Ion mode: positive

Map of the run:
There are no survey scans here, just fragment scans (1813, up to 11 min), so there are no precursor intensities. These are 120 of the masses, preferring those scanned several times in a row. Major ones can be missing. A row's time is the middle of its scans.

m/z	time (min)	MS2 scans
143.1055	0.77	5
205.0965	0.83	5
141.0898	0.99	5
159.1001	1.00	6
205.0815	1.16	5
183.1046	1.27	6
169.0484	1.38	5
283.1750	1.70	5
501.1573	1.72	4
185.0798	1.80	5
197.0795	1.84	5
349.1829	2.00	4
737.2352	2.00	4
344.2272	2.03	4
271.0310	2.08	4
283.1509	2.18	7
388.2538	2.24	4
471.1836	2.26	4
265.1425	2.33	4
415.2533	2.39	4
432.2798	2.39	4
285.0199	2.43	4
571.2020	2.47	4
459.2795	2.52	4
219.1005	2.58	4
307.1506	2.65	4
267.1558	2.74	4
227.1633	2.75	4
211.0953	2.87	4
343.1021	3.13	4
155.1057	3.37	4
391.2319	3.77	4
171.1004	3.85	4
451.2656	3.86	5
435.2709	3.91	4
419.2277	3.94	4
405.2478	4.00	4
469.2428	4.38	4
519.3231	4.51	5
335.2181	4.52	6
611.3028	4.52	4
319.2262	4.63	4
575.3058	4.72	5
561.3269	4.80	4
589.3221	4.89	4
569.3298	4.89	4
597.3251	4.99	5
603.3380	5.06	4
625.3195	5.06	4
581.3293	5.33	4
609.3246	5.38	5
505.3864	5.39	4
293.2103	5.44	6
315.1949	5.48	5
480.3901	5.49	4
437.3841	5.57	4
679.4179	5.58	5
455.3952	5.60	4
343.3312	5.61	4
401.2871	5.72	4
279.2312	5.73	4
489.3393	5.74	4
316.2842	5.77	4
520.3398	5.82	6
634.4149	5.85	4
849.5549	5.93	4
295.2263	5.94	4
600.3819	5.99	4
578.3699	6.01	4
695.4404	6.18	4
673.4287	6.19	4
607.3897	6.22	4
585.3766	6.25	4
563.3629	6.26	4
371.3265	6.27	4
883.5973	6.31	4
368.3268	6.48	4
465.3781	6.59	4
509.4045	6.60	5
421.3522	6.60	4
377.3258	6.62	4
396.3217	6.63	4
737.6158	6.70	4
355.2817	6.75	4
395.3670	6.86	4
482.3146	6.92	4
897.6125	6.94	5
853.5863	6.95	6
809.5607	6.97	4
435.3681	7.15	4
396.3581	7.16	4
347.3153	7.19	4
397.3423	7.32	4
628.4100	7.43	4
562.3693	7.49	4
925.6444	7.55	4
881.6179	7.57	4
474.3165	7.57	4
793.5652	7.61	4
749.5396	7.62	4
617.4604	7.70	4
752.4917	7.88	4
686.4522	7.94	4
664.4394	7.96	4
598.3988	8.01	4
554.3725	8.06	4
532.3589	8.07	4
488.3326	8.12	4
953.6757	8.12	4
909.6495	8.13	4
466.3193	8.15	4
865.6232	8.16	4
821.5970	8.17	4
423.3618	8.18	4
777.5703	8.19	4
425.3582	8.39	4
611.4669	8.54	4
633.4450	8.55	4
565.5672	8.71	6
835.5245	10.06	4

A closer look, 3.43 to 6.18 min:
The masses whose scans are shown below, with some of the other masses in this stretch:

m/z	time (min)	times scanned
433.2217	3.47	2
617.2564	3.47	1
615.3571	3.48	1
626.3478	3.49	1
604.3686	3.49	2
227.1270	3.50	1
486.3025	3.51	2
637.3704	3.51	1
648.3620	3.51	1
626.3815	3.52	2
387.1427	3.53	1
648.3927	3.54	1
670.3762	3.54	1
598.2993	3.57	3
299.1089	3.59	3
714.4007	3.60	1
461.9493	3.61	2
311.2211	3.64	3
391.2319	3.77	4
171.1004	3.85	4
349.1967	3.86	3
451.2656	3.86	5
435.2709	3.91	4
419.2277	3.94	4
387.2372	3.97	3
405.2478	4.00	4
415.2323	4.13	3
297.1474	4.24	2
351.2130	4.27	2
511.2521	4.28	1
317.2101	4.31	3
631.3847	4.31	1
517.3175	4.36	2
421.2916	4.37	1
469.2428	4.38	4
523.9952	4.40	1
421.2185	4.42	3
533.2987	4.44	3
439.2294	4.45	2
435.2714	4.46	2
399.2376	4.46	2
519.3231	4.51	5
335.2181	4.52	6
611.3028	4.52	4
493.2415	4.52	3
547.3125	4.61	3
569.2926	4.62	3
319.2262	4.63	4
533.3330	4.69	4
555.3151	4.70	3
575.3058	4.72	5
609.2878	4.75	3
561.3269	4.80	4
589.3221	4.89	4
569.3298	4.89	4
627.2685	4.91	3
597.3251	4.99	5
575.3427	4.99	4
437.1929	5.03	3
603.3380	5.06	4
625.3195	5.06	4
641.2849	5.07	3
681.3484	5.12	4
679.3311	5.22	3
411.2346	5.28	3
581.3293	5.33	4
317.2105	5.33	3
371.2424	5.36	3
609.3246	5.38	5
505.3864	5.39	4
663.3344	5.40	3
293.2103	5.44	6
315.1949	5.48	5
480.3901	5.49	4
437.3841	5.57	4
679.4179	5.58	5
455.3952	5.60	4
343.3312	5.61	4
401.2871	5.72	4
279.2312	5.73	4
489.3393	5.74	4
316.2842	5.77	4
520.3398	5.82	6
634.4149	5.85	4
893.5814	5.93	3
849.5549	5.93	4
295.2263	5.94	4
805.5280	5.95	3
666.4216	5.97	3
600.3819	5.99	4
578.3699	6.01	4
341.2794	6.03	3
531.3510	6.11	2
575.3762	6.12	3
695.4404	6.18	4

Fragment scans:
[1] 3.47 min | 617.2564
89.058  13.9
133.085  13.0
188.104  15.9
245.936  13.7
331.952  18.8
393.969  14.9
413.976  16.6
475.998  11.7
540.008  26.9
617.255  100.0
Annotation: Tentative composition C30H42NaO12+. This scan alone may not settle the call.

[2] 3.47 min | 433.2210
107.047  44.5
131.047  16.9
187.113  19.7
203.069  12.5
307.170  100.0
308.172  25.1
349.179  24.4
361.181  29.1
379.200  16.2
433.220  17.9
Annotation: Tentative composition C24H33O7+. This scan alone may not settle the call.

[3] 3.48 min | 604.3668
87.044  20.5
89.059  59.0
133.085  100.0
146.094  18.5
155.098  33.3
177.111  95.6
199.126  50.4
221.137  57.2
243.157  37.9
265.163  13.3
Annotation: Tentative composition C30H54NO11+. This scan alone may not settle the call.

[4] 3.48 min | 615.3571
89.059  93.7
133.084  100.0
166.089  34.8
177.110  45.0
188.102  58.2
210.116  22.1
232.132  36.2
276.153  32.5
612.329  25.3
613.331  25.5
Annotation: By mass alone: 89.059 C4H9O2+.

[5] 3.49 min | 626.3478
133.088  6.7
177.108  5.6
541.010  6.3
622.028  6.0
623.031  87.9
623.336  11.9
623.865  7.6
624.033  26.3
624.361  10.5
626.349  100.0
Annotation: Tentative composition C30H53NNaO11+. This ion alone may not settle the call. Much of the strong signal is not assigned to this ion.

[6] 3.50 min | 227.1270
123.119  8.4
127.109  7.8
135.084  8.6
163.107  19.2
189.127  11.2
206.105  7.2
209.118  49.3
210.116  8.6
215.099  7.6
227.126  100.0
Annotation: Ion formula C12H19O4+; adduct and structure open. This scan alone may not settle the call.

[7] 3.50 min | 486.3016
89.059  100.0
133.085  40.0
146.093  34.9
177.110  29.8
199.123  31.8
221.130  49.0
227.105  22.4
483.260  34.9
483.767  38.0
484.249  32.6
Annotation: By mass alone: 89.059 C4H9O2+.

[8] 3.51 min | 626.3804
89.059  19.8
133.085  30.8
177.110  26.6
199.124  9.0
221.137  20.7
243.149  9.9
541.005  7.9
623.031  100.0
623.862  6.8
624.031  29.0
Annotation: By mass alone: 89.059 C4H9O2+.

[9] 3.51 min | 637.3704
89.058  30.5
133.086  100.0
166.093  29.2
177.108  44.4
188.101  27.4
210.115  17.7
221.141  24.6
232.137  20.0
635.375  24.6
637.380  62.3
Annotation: By mass alone: 133.086 C6H13O3+.

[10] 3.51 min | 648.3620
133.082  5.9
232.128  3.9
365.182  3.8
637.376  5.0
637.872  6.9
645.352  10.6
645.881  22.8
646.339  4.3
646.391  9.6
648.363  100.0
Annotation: Not annotated.

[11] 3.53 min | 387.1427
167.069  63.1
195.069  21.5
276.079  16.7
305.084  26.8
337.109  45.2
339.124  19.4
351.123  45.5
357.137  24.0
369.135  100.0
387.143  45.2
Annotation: Tentative composition C21H23O7+. This scan alone may not settle the call.

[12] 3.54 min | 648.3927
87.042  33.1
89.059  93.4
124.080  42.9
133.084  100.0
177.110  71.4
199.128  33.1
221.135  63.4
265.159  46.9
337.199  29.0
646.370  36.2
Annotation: Tentative composition C32H58NO12+. This scan alone may not settle the call.

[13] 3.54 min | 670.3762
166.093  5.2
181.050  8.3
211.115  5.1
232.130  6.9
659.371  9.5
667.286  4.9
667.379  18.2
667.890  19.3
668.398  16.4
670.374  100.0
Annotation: Tentative composition C32H57NNaO12+. This ion alone may not settle the call.

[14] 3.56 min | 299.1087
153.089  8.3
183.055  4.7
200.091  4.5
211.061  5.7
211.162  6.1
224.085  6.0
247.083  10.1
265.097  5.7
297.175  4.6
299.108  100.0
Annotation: Tentative composition C12H20NaO7+. This scan alone may not settle the call.

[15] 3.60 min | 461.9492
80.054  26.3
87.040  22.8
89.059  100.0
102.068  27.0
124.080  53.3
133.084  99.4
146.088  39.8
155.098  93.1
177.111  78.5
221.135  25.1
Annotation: Unknown.

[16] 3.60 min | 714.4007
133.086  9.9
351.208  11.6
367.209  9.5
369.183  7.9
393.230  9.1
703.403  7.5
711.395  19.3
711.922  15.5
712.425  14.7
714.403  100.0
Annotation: Tentative composition C34H61NNaO13+. This ion alone may not settle the call.

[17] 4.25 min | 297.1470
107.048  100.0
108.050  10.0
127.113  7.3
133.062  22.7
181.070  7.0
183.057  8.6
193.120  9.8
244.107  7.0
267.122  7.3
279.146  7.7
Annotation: Ion C19H21O3+, likely [M+H]+ of C19H20O3; structure open. This scan alone may not settle the call.

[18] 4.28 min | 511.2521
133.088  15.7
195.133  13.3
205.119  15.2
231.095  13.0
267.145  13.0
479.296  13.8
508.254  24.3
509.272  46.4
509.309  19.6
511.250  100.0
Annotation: Not annotated.

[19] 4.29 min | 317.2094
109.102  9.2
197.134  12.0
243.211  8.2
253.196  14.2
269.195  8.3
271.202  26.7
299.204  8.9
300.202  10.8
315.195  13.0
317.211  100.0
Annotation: Ion formula C20H29O3+; adduct and structure open. This scan alone may not settle the call.

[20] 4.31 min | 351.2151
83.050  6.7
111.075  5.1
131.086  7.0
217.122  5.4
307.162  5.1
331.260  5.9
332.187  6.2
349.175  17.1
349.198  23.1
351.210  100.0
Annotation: Unassigned.

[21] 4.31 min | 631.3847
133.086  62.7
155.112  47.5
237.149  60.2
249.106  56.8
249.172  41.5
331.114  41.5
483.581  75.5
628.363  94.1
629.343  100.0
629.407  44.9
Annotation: Tentative composition C34H56NaO9+. This ion alone may not settle the call.

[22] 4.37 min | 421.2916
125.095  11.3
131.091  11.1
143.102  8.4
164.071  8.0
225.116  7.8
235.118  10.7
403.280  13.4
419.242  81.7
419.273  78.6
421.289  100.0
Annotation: Losses from the precursor: H2O to 403.280.

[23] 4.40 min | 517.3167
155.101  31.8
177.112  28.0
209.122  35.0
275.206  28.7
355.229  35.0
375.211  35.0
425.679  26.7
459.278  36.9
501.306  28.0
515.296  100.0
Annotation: No annotation.

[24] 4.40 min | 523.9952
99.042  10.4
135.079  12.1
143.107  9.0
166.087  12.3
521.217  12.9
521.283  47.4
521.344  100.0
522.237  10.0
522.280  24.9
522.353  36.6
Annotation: By mass alone: 166.087 C9H12NO2+.

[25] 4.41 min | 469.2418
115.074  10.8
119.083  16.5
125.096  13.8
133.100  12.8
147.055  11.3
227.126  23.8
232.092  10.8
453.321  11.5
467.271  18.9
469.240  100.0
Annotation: Tentative composition C23H34N4NaO5+. This ion alone may not settle the call.

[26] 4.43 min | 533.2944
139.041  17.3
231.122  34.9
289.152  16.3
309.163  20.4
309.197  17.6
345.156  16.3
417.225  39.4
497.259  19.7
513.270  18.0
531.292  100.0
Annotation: Unassigned.

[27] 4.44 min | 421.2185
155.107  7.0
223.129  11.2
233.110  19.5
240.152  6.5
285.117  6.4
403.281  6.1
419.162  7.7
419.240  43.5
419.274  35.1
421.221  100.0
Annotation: Tentative composition C21H34NaO7+. This scan alone may not settle the call.

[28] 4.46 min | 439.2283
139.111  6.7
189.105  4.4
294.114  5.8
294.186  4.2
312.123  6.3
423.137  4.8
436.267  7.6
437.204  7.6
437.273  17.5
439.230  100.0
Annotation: Unknown.

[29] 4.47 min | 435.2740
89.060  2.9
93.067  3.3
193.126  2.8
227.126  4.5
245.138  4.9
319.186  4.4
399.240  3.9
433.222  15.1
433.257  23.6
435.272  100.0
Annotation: Tentative composition C23H40NaO6+. This scan alone may not settle the call.

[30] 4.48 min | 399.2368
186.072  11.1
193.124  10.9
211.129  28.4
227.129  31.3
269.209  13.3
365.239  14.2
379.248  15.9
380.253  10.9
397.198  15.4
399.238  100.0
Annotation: Tentative composition C21H35O7+. This scan alone may not settle the call.

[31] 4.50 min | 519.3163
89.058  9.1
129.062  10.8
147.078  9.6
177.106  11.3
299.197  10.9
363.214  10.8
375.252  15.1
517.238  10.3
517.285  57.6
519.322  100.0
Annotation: Not annotated.

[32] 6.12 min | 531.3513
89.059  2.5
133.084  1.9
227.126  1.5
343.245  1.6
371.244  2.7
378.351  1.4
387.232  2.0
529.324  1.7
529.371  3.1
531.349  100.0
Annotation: Tentative composition C26H52NaO9+. This ion alone may not settle the call.

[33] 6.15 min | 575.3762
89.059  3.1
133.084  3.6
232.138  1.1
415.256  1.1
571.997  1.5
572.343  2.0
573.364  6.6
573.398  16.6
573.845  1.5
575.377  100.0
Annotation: Tentative composition C28H56NaO10+. This scan alone may not settle the call.

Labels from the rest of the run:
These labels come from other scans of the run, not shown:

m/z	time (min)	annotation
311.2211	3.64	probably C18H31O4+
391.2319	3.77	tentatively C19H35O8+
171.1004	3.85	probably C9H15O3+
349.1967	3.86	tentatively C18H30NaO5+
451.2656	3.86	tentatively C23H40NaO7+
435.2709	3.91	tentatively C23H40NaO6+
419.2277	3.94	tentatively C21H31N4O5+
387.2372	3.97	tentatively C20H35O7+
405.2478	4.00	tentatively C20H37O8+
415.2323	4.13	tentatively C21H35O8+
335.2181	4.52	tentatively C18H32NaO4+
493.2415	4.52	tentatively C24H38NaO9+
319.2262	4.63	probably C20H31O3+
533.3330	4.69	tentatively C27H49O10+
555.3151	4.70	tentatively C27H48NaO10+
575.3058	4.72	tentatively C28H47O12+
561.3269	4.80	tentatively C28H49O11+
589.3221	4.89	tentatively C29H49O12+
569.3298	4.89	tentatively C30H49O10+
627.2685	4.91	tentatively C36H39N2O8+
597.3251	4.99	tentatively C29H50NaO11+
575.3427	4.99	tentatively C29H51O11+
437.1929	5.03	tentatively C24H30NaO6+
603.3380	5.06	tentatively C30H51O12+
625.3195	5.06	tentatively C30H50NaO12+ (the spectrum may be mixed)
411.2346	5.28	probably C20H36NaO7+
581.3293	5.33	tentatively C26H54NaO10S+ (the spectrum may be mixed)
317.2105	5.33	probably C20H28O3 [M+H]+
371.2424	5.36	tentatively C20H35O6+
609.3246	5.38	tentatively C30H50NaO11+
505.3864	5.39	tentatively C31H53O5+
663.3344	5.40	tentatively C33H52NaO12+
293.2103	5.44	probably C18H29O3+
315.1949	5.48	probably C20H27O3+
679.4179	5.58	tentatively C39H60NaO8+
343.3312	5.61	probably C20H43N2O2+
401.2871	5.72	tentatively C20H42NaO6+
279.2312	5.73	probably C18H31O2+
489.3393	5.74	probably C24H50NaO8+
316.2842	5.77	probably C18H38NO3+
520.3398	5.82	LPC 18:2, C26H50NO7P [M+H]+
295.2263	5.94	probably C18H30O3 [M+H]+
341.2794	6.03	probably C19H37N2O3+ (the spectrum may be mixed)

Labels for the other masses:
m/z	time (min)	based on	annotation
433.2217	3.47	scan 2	tentatively C24H33O7+
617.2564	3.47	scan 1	tentatively C30H42NaO12+
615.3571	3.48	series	likely an ethoxylated polymer, in a series 44.026 Da apart in neutral mass
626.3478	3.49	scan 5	tentatively C30H53NNaO11+ (the spectrum may be mixed), in a PEG-type series, so probably a contaminant
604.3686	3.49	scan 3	tentatively C30H54NO11+, in a PEG-type series, so probably a contaminant
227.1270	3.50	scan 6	probably C12H19O4+
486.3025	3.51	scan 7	not assigned
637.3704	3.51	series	likely an ethoxylated polymer, in a series 44.026 Da apart in neutral mass
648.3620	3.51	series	likely an ethoxylated polymer, in a series 44.026 Da apart in neutral mass
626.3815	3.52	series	likely an ethoxylated polymer, in a series 44.026 Da apart in neutral mass
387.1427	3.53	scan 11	tentatively C21H23O7+
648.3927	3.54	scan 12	tentatively C32H58NO12+, in a PEG-type series, so probably a contaminant
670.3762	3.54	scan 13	tentatively C32H57NNaO12+, in a PEG-type series, so probably a contaminant
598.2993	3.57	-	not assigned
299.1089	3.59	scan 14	tentatively C12H20NaO7+
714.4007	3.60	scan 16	tentatively C34H61NNaO13+, in a PEG-type series, so probably a contaminant
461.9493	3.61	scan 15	not assigned
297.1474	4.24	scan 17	probably C19H20O3 [M+H]+
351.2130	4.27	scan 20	not assigned
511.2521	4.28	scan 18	not assigned
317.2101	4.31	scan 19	probably C20H29O3+
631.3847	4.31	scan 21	tentatively C34H56NaO9+
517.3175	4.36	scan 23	not assigned
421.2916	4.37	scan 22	not assigned
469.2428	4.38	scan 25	tentatively C23H34N4NaO5+
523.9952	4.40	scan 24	not assigned
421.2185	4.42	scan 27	tentatively C21H34NaO7+
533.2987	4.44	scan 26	not assigned
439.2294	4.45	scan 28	not assigned
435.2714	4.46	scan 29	tentatively C23H40NaO6+
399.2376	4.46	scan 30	tentatively C21H35O7+
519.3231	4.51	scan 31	not assigned
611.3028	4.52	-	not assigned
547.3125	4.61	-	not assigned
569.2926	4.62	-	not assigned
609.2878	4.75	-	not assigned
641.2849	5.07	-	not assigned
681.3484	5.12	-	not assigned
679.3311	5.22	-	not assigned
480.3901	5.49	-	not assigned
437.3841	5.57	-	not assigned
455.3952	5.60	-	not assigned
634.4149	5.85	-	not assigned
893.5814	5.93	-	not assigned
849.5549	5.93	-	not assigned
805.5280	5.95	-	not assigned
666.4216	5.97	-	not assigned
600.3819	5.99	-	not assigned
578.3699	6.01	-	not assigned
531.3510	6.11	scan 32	tentatively C26H52NaO9+, in a PEG-type series, so probably a contaminant
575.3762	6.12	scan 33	tentatively C28H56NaO10+, in a PEG-type series, so probably a contaminant
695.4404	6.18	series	likely an ethoxylated polymer, in a series 44.026 Da apart in neutral mass